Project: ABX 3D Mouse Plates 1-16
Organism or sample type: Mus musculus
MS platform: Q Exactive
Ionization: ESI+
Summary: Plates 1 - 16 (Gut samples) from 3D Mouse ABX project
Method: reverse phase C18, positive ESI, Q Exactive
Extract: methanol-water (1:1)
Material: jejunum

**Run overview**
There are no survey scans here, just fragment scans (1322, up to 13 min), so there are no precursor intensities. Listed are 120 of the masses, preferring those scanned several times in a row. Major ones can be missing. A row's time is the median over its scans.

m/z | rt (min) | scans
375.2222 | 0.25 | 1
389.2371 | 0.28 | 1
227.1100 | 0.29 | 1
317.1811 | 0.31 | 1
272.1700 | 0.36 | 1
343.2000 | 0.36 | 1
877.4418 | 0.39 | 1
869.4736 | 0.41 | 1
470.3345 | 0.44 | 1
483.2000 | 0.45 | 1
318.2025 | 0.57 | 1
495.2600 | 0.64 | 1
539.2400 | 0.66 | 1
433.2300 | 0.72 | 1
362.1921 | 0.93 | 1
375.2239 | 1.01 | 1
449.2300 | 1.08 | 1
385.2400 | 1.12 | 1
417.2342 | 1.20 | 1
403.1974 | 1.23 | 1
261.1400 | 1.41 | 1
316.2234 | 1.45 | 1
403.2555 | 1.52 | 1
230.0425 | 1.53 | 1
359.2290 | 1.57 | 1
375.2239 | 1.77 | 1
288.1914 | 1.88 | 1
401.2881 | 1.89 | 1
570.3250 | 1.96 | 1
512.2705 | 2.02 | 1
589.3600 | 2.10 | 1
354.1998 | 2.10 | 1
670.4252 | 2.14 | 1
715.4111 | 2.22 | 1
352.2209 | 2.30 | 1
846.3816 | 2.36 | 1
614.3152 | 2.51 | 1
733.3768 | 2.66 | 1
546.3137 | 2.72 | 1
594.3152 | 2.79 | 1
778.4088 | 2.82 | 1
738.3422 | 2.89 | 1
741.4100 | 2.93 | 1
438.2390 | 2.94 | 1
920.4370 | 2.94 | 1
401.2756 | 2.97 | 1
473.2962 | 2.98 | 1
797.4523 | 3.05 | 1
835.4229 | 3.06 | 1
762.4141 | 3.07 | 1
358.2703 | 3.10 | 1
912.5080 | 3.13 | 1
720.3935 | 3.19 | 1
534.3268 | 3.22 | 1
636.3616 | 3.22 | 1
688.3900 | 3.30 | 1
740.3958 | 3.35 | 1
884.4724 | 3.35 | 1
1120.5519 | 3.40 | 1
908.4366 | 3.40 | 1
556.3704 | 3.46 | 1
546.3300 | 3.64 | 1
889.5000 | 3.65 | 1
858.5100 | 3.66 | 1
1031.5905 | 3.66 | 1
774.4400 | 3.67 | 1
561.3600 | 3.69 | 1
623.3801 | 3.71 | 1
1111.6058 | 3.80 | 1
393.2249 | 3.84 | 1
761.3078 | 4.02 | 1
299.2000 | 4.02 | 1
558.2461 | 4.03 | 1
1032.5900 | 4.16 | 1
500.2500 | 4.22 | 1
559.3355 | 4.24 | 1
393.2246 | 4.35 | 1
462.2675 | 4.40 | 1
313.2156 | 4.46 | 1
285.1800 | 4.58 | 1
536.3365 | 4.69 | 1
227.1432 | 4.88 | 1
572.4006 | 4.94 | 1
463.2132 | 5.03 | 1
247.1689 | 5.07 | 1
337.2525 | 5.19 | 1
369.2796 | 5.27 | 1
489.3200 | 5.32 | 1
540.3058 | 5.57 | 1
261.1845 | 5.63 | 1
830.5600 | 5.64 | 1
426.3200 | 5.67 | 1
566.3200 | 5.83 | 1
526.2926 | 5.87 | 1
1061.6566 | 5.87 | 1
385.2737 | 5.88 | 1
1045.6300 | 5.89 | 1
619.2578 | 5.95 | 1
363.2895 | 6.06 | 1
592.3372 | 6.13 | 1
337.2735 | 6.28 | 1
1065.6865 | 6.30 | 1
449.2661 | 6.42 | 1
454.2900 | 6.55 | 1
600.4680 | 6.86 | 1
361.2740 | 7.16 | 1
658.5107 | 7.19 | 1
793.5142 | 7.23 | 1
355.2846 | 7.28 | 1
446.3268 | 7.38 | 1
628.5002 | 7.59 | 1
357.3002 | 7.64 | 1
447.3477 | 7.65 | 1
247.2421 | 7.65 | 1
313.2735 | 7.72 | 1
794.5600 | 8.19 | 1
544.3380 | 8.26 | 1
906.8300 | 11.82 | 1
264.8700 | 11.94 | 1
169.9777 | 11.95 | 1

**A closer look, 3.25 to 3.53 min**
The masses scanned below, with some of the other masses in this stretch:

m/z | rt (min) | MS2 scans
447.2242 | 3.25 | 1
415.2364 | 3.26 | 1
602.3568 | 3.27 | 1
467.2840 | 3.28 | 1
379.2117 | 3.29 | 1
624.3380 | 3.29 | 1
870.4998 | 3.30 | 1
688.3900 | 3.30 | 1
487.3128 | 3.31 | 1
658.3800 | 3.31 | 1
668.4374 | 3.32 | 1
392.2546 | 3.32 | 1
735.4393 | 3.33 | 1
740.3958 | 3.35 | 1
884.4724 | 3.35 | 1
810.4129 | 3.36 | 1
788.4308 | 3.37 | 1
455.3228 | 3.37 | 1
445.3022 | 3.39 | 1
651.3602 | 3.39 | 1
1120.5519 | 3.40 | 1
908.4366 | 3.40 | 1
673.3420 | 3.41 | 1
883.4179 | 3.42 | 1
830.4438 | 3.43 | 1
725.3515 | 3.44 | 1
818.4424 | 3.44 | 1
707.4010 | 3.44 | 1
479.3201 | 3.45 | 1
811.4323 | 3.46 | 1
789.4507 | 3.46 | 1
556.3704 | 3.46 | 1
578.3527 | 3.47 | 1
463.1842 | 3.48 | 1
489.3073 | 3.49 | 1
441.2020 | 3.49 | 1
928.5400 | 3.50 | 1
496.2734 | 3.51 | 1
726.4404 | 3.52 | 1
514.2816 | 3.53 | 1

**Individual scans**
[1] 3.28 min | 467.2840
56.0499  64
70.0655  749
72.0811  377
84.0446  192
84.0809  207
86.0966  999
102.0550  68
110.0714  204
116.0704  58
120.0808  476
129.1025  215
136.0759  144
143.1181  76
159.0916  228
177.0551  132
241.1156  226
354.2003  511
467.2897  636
By mass alone: 159.0916 C10H11N2+, 143.1181 C7H15N2O+, 136.0759 C8H10NO+, 120.0808 C8H10N+, 116.0704 C5H10NO2+, 110.0714 C5H8N3+, 102.0550 C4H8NO2+, 86.0966 C5H12N+, 84.0809 C5H10N+, 84.0446 C4H6NO+, 72.0811 C4H10N+, 70.0655 C4H8N+, 56.0499 C3H6N+. Often a marker: 159.0916 (tryptophan immonium), 120.0808 (phenylalanine immonium), 110.0714 (histidine immonium); isomers are possible. No formula scored well. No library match.

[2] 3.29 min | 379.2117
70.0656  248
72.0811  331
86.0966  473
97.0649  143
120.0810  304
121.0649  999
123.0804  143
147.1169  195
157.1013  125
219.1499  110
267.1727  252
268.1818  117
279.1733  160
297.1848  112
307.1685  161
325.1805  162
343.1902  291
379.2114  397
Neutral losses: 2 H2O to 343.1902, 3 H2O to 325.1805. By mass alone: 157.1013 C12H13+, 147.1169 C11H15+, 123.0804 C8H11O+, 121.0649 C8H9O+, 120.0810 C8H10N+, 97.0649 C6H9O+, 86.0966 C5H12N+, 72.0811 C4H10N+, 70.0656 C4H8N+. Often a marker: 120.0810 (phenylalanine immonium), 86.0966 (leucine or isoleucine immonium), 70.0656 (proline immonium); isomers are possible. No formula scored well. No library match.

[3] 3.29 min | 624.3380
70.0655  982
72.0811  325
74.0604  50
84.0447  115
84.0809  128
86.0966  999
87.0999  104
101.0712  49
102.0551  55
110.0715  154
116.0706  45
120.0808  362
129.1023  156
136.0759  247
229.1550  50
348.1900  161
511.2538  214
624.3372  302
By mass alone: 136.0759 C8H10NO+, 120.0808 C8H10N+, 110.0715 C5H8N3+, 102.0551 C4H8NO2+, 86.0966 C5H12N+, 84.0809 C5H10N+, 84.0447 C4H6NO+, 74.0604 C3H8NO+, 72.0811 C4H10N+, 70.0655 C4H8N+. Often a marker: 136.0759 (tyrosine immonium), 120.0808 (phenylalanine immonium), 110.0715 (histidine immonium); isomers are possible. No formula scored well. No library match.

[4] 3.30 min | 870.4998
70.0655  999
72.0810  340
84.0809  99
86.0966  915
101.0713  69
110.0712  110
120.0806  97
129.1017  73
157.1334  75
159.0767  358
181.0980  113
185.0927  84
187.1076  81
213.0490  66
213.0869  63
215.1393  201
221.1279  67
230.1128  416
By mass alone: 159.0767 C6H11N2O3+, 157.1334 C8H17N2O+, 120.0806 C8H10N+, 110.0712 C5H8N3+, 101.0713 C4H9N2O+, 86.0966 C5H12N+, 84.0809 C5H10N+, 72.0810 C4H10N+, 70.0655 C4H8N+. Often a marker: 86.0966 (leucine or isoleucine immonium), 70.0655 (proline immonium); isomers are possible. No formula scored well. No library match.

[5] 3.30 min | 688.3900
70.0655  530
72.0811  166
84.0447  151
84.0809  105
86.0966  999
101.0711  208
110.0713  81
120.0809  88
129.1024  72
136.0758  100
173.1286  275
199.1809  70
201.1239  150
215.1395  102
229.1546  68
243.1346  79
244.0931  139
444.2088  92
Tentative composition C30H54N7O11+. A better scan would help confirm this. Confidence 0.70.
Peak assignments: 70.0655 C4H8N+; 72.0811 C4H10N+; 84.0447 C4H6NO+; 84.0809 C5H10N+; 86.0966 C5H12N+; 101.0711 C4H9N2O+; 110.0713 C5H8N3+; 120.0809 C8H10N+; 136.0758 C8H10NO+; 173.1286 C8H17N2O2+; 199.1809 C11H23N2O+; 201.1239 C9H17N2O3+; 215.1395 C10H19N2O3+; 229.1546 C11H21N2O3+; 244.0931 C9H14N3O5+; 444.2088 C18H30N5O8+

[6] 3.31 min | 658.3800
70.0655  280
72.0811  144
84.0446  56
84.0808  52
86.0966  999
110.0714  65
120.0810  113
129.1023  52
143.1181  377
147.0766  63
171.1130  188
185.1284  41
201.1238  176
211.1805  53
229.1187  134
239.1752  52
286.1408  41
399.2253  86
By mass alone: 171.1130 C8H15N2O2+, 147.0766 C5H11N2O3+, 143.1181 C7H15N2O+, 120.0810 C8H10N+, 110.0714 C5H8N3+, 86.0966 C5H12N+, 84.0808 C5H10N+, 84.0446 C4H6NO+, 72.0811 C4H10N+, 70.0655 C4H8N+. Often a marker: 86.0966 (leucine or isoleucine immonium), 70.0655 (proline immonium); isomers are possible. No formula scored well. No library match.

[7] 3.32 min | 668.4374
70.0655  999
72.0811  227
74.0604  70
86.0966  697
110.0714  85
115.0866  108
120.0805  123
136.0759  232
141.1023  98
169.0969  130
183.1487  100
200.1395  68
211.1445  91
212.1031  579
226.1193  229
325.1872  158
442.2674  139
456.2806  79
Tentative composition C36H62NO10+. This spectrum alone may not be enough to confirm it. Confidence 0.66.
Peak assignments: 70.0655 C4H8N+; 72.0811 C4H10N+; 74.0604 C3H8NO+; 86.0966 C5H12N+; 120.0805 C8H10N+; 136.0759 C8H10NO+; 226.1193 C12H18O4+•; 325.1872 C14H29O8+; 456.2806 C20H42NO10+

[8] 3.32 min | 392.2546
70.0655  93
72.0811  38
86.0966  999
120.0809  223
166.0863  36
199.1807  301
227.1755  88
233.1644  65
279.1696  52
C21H34N3O4+; most likely C21H33N3O4 as [M+H]+. No structure assigned. Confidence 0.98.
Peak assignments: 70.0655 C4H8N+; 86.0966 C5H12N+; 120.0809 C8H10N+; 199.1807 C11H23N2O+; 227.1755 C12H23N2O2+; 233.1644 C14H21N2O+; 279.1696 C15H23N2O3+
Candidates for C21H33N3O4 [M+H]+, with the chance of each: Leu-Leu-Phe, CC(C)CC(N)C(=O)NC(CC(C)C)C(=O)NC(Cc1ccccc1)C(=O)O 0.14; Ile-Leu-Phe, CCC(C)C(N)C(=O)NC(CC(C)C)C(=O)NC(Cc1ccccc1)C(=O)O 0.05; Ile-Ile-Phe, CCC(C)C(N)C(=O)NC(C(=O)NC(Cc1ccccc1)C(=O)O)C(C)CC 0.04; Leu-Ile-Phe, CCC(C)C(NC(=O)C(N)CC(C)C)C(=O)NC(Cc1ccccc1)C(=O)O 0.03; none of these 0.74

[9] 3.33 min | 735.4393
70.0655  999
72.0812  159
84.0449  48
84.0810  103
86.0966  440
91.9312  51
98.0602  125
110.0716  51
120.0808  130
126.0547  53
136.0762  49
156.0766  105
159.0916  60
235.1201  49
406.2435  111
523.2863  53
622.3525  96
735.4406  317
By mass alone: 159.0916 C10H11N2+, 156.0766 C6H10N3O2+, 126.0547 C6H8NO2+, 120.0808 C8H10N+, 110.0716 C5H8N3+, 98.0602 C5H8NO+, 86.0966 C5H12N+, 84.0810 C5H10N+, 72.0812 C4H10N+, 70.0655 C4H8N+. Often a marker: 86.0966 (leucine or isoleucine immonium), 70.0655 (proline immonium); isomers are possible. Ranked ion formulas (unconfirmed): C34H63N4O13+ 0.08. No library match.

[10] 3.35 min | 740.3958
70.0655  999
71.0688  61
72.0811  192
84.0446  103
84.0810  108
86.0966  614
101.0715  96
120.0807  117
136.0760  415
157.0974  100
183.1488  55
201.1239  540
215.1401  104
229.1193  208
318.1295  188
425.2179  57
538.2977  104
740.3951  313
Tentative composition C35H55N7NaO9+. This ion alone may not settle the call. Confidence 0.72.
Peak assignments: 70.0655 C4H8N+; 72.0811 C4H10N+; 84.0446 C4H6NO+; 84.0810 C5H10N+; 86.0966 C5H12N+; 101.0715 C4H9N2O+; 120.0807 C8H10N+; 136.0760 C8H10NO+; 157.0974 C7H13N2O2+; 183.1488 C10H19N2O+; 201.1239 C9H17N2O3+; 740.3951 C35H55N7NaO9+ precursor

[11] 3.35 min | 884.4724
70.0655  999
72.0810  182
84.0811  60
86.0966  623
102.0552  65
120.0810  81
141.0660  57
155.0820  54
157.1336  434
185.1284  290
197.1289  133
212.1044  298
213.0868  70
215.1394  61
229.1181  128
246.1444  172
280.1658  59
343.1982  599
C39H66N9O14+; most likely C39H65N9O14 as [M+H]+. No structure assigned. Confidence 0.88.
Peak assignments: 70.0655 C4H8N+; 72.0810 C4H10N+; 84.0811 C5H10N+; 86.0966 C5H12N+; 102.0552 C4H8NO2+; 120.0810 C8H10N+; 141.0660 C6H9N2O2+; 155.0820 C7H11N2O2+; 157.1336 C8H17N2O+; 185.1284 C9H17N2O2+; 197.1289 C10H17N2O2+; 212.1044 C11H16O4+•; 213.0868 C9H13N2O4+; 215.1394 C10H19N2O3+; 229.1181 C10H17N2O4+; 246.1444 C10H20N3O4+; 280.1658 C14H22N3O3+

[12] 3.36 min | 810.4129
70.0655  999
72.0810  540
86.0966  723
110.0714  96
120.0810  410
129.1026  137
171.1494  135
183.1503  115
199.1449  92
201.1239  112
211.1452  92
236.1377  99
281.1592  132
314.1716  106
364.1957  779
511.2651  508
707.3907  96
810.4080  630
By mass alone: 171.1494 C9H19N2O+, 120.0810 C8H10N+, 110.0714 C5H8N3+, 86.0966 C5H12N+, 72.0810 C4H10N+, 70.0655 C4H8N+. Often a marker: 120.0810 (phenylalanine immonium), 86.0966 (leucine or isoleucine immonium), 70.0655 (proline immonium); isomers are possible. No formula scored well. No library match.

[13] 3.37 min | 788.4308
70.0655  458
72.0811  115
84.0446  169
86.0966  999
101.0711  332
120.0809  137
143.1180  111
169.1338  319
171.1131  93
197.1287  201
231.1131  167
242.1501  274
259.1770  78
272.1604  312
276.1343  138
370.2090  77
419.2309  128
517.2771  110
C37H58N9O10+; most likely C37H57N9O10 as [M+H]+. No structure assigned. Confidence 0.80. Class: Polypeptides.
Peak assignments: 70.0655 C4H8N+; 72.0811 C4H10N+; 84.0446 C4H6NO+; 86.0966 C5H12N+; 101.0711 C4H9N2O+; 120.0809 C8H10N+; 143.1180 C7H15N2O+; 169.1338 C9H17N2O+; 171.1131 C8H15N2O2+; 197.1287 C10H17N2O2+; 231.1131 C13H15N2O2+; 242.1501 C11H20N3O3+; 259.1770 C11H23N4O3+; 272.1604 C12H22N3O4+; 276.1343 C14H18N3O3+

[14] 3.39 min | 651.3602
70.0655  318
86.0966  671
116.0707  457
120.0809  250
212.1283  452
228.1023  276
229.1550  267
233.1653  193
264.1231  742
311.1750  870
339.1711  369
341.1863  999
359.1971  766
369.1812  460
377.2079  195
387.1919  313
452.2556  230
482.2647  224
Tentative composition C32H51N4O10+. Confidence 0.64.
Peak assignments: 70.0655 C4H8N+; 86.0966 C5H12N+; 116.0707 C5H10NO2+; 120.0809 C8H10N+; 212.1283 C11H18NO3+; 228.1023 C14H14NO2+; 229.1550 C11H21N2O3+; 233.1653 C14H21N2O+; 264.1231 C14H18NO4+; 311.1750 C19H23N2O2+; 339.1711 C20H23N2O3+; 341.1863 C20H25N2O3+; 359.1971 C20H27N2O4+; 369.1812 C21H25N2O4+; 377.2079 C20H29N2O5+; 387.1919 C21H27N2O5+; 452.2556 C28H36O5+•; 482.2647 C24H38N2O8+•

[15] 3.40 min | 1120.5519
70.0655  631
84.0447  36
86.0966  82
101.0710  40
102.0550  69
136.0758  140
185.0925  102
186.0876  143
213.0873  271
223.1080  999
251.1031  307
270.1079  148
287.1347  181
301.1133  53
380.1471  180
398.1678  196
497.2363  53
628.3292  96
By mass alone: 136.0758 C8H10NO+, 102.0550 C4H8NO2+, 86.0966 C5H12N+, 70.0655 C4H8N+. Often a marker: 70.0655 (proline immonium); isomers are possible. No formula scored well. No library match.

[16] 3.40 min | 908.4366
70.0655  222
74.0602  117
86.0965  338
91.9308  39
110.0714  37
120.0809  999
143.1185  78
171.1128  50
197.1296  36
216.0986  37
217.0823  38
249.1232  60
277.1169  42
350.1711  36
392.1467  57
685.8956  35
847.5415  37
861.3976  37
By mass alone: 143.1185 C7H15N2O+, 120.0809 C8H10N+, 86.0965 C5H12N+, 74.0602 C3H8NO+, 70.0655 C4H8N+. Often a marker: 120.0809 (phenylalanine immonium), 86.0965 (leucine or isoleucine immonium), 70.0655 (proline immonium); isomers are possible. No formula scored well. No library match.

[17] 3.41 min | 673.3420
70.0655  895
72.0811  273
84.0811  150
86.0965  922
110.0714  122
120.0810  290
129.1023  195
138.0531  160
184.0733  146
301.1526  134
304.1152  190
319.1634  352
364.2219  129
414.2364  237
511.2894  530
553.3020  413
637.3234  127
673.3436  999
Tentative composition C32H50N4NaO10+. Confidence 0.71.
Peak assignments: 70.0655 C4H8N+; 72.0811 C4H10N+; 84.0811 C5H10N+; 86.0965 C5H12N+; 110.0714 C5H8N3+; 120.0810 C8H10N+; 138.0531 C5H9NNaO2+; 301.1526 C15H22N2NaO3+; 319.1634 C15H24N2NaO4+; 364.2219 C17H31N3NaO4+; 414.2364 C21H33N3NaO4+; 511.2894 C26H40N4NaO5+; 673.3436 C32H50N4NaO10+ precursor

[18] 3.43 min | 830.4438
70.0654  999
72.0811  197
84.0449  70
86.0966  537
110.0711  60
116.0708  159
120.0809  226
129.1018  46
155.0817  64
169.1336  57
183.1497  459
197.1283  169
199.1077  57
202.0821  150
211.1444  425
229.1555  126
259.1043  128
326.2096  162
Tentative composition C39H60N9O11+. A better scan would help confirm this. Confidence 0.62.
Peak assignments: 70.0654 C4H8N+; 72.0811 C4H10N+; 84.0449 C4H6NO+; 86.0966 C5H12N+; 110.0711 C5H8N3+; 116.0708 C5H10NO2+; 120.0809 C8H10N+; 155.0817 C7H11N2O2+; 169.1336 C9H17N2O+; 183.1497 C10H19N2O+; 197.1283 C10H17N2O2+; 199.1077 C9H15N2O3+; 202.0821 C7H12N3O4+; 211.1444 C11H19N2O2+; 229.1555 C11H21N2O3+; 259.1043 C9H15N4O5+; 326.2096 C17H24N7+

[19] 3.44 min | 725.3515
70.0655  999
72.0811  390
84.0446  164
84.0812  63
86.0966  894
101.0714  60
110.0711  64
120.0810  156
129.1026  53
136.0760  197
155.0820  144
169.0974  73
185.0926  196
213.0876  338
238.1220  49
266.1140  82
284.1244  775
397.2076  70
C36H49N6O10+; most likely C36H48N6O10 as [M+H]+. No structure assigned. Confidence 0.88.
Peak assignments: 70.0655 C4H8N+; 72.0811 C4H10N+; 84.0446 C4H6NO+; 84.0812 C5H10N+; 86.0966 C5H12N+; 101.0714 C4H9N2O+; 110.0711 C5H8N3+; 120.0810 C8H10N+; 136.0760 C8H10NO+; 155.0820 C7H11N2O2+; 169.0974 C8H13N2O2+; 185.0926 C8H13N2O3+; 266.1140 C12H16N3O4+; 284.1244 C12H18N3O5+
Candidates for C36H48N6O10 [M+H]+, with the chance of each: CCC(C)C(NC(=O)C(C)NC(=O)C1CCCN1C(=O)C(N)CC(=O)O)C(=O)NC(Cc1ccc(O)cc1)C(=O)NC(Cc1ccccc1)C(=O)O (in silico) 0.13; none of these 0.87

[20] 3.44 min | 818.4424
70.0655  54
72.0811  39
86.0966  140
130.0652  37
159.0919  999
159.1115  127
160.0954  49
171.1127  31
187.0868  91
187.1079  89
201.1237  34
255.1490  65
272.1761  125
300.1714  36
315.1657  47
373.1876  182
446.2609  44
Tentative composition C38H60N9O11+. Confidence 0.53.
Peak assignments: 70.0655 C4H8N+; 86.0966 C5H12N+; 159.0919 C10H11N2+; 187.0868 C11H11N2O+; 187.1079 C8H15N2O3+; 255.1490 C16H19N2O+; 272.1761 C16H22N3O+

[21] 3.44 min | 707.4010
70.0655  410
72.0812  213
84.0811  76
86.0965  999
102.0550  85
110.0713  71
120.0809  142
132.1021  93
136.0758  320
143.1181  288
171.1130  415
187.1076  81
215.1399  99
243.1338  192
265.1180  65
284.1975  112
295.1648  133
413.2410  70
By mass alone: 171.1130 C8H15N2O2+, 143.1181 C7H15N2O+, 136.0758 C8H10NO+, 132.1021 C6H14NO2+, 120.0809 C8H10N+, 110.0713 C5H8N3+, 102.0550 C4H8NO2+, 86.0965 C5H12N+, 84.0811 C5H10N+, 72.0812 C4H10N+, 70.0655 C4H8N+. Often a marker: 136.0758 (tyrosine immonium), 86.0965 (leucine or isoleucine immonium), 70.0655 (proline immonium); isomers are possible. No formula scored well. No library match.

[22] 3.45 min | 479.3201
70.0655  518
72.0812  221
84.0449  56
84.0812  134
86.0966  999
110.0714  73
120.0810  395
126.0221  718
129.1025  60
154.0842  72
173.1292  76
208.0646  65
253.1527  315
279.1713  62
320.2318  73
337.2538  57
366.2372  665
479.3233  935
Tentative composition C23H44N4NaO5+. Confidence 0.67.
Peak assignments: 70.0655 C4H8N+; 72.0812 C4H10N+; 84.0449 C4H6NO+; 84.0812 C5H10N+; 86.0966 C5H12N+; 110.0714 C5H8N3+; 120.0810 C8H10N+; 154.0842 C6H13NNaO2+; 173.1292 C8H17N2O2+; 253.1527 C11H22N2NaO3+; 279.1713 C15H23N2O3+; 320.2318 C16H31N3NaO2+; 366.2372 C17H33N3NaO4+; 479.3233 C23H44N4NaO5+ precursor

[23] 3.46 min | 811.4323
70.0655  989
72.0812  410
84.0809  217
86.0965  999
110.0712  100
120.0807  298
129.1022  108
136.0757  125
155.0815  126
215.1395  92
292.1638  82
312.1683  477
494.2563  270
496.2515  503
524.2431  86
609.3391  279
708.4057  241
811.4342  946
C38H60N8NaO10+; most likely C38H60N8O10 as [M+Na]+. No structure assigned. This ion alone may not settle the call. Confidence 0.90.
Peak assignments: 70.0655 C4H8N+; 72.0812 C4H10N+; 84.0809 C5H10N+; 86.0965 C5H12N+; 110.0712 C5H8N3+; 120.0807 C8H10N+; 136.0757 C8H10NO+; 155.0815 C7H11N2O2+; 215.1395 C10H19N2O3+; 292.1638 C13H23N3NaO3+; 312.1683 C16H23N3NaO2+; 524.2431 C20H35N7NaO8+; 708.4057 C35H55N7NaO7+; 811.4342 C38H60N8NaO10+ precursor

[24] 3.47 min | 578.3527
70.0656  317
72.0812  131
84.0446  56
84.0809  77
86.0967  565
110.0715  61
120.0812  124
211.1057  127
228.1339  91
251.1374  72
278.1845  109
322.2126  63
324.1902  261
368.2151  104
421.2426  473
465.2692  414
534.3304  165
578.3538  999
C27H49N5NaO7+; most likely C27H49N5O7 as [M+Na]+. No structure assigned. Confidence 0.81.
Peak assignments: 70.0656 C4H8N+; 72.0812 C4H10N+; 84.0446 C4H6NO+; 84.0809 C5H10N+; 86.0967 C5H12N+; 110.0715 C5H8N3+; 120.0812 C8H10N+; 211.1057 C8H16N2NaO3+; 228.1339 C10H18N3O3+; 251.1374 C11H20N2NaO3+; 278.1845 C13H25N3NaO2+; 322.2126 C17H28N3O3+; 324.1902 C14H27N3NaO4+; 421.2426 C19H34N4NaO5+; 465.2692 C21H38N4NaO6+; 578.3538 C27H49N5NaO7+ precursor

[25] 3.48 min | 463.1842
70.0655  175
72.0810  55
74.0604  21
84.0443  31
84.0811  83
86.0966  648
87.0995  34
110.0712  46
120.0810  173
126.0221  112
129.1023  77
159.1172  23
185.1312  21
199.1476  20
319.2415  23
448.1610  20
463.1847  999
[M+Na]+ of C24H28N2O6; best candidate, uncertain: Diferuloyl putrescine, COc1cc(C=CC(=O)NCCCCNC(=O)C=Cc2ccc(O)c(OC)c2)ccc1O. Confidence 0.64. Class: Cinnamic acids and derivatives.
Peak assignments: 70.0655 C4H8N+; 72.0810 C4H10N+; 84.0443 C4H6NO+; 84.0811 C5H10N+; 86.0966 C5H12N+; 120.0810 C8H10N+; 463.1847 C24H28N2NaO6+ precursor
Candidates for C24H28N2O6 [M+Na]+, with the chance of each: Diferuloyl putrescine, COc1cc(C=CC(=O)NCCCCNC(=O)C=Cc2ccc(O)c(OC)c2)ccc1O 0.64; COc1ccc(C=CC(=O)NCCCCNC(=O)C=Cc2ccc(OC)c(O)c2)cc1O 0.05; none of these 0.31

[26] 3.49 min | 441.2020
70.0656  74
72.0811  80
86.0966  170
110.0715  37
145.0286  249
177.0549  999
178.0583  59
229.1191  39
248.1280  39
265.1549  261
Comes out with scan 25, and together they fit one molecule, C24H28N2O6, as [M+Na]+ there and [M+H]+ here. [M+H]+ of C24H28N2O6. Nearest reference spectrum Diferuloyl putrescine, COc1cc(C=CC(=O)NCCCCNC(=O)C=Cc2ccc(O)c(OC)c2)ccc1O; the fit is partial, so an isomer is as likely. Compound class: Phenols.
Peak assignments: 145.0286 C9H5O2+; 177.0549 C10H9O3+; 248.1280 C14H18NO3+; 265.1549 C14H21N2O3+

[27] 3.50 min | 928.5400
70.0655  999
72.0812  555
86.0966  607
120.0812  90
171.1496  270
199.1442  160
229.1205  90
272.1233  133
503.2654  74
By mass alone: 171.1496 C9H19N2O+, 120.0812 C8H10N+, 86.0966 C5H12N+, 72.0812 C4H10N+, 70.0655 C4H8N+. Often a marker: 86.0966 (leucine or isoleucine immonium), 70.0655 (proline immonium); isomers are possible. No formula scored well. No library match.

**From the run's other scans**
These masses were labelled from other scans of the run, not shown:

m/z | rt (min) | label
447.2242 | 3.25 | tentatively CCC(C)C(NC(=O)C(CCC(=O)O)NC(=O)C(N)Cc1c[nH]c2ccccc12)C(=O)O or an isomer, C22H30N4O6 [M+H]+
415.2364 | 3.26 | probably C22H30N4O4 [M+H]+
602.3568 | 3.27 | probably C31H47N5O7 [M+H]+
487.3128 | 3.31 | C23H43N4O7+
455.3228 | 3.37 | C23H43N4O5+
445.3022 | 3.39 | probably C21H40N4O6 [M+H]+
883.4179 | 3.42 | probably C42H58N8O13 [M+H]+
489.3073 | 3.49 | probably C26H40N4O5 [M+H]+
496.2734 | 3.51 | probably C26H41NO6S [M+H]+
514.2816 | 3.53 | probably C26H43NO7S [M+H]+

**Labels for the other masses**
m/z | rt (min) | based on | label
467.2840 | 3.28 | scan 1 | not assigned
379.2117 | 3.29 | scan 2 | not assigned
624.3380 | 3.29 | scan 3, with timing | probably [M+Na]+ of the molecule that gives 602.3568 (C31H47N5O7)
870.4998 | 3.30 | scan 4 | not assigned
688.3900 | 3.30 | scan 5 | tentatively C30H54N7O11+
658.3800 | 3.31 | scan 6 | not assigned
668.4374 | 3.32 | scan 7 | tentatively C36H62NO10+
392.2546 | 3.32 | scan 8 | probably C21H33N3O4 [M+H]+
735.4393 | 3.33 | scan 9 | not assigned
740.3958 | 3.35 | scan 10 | tentatively C35H55N7NaO9+
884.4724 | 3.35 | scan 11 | probably C39H65N9O14 [M+H]+
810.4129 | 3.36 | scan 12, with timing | probably [M+Na]+ of the molecule that gives 788.4308 (C37H57N9O10)
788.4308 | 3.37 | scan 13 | probably C37H57N9O10 [M+H]+
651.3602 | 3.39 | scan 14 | tentatively C32H51N4O10+
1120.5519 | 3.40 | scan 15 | not assigned
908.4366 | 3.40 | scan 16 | not assigned
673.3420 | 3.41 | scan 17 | tentatively C32H50N4NaO10+
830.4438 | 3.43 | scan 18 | tentatively C39H60N9O11+
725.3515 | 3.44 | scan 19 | probably C36H48N6O10 [M+H]+
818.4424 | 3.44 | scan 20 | tentatively C38H60N9O11+
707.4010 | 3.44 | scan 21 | not assigned
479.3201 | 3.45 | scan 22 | tentatively C23H44N4NaO5+
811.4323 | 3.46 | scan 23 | probably C38H60N8O10 [M+Na]+
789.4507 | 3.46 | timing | probably [M+H]+ of the molecule that gives 811.4323 (C38H60N8O10)
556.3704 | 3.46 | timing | probably [M+H]+ of the molecule that gives 578.3527 (C27H49N5O7)
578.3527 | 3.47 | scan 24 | probably C27H49N5O7 [M+Na]+
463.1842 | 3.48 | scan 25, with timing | probably [M+Na]+ of the molecule that gives 441.2020 (tentatively Diferuloyl putrescine or an isomer)
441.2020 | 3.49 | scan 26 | tentatively Diferuloyl putrescine or an isomer, C24H28N2O6 [M+H]+
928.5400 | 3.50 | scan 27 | not assigned
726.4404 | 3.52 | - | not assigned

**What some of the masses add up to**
- At 3.27 min, 2 masses probably come from one molecule, C31H47N5O7: 602.3568 [M+H]+ and 624.3380 [M+Na]+.
- At 3.37 min, 2 masses probably come from one molecule, C37H57N9O10: 788.4308 [M+H]+ and 810.4129 [M+Na]+.
- At 3.46 min, 2 masses probably come from one molecule, C38H60N8O10: 811.4323 [M+Na]+ and 789.4507 [M+H]+.
- At 3.47 min, 2 masses probably come from one molecule, C27H49N5O7: 578.3527 [M+Na]+ and 556.3704 [M+H]+.
- At 3.49 min, 2 masses probably come from one molecule, tentatively Diferuloyl putrescine or an isomer (C24H28N2O6): 441.2020 [M+H]+ and 463.1842 [M+Na]+.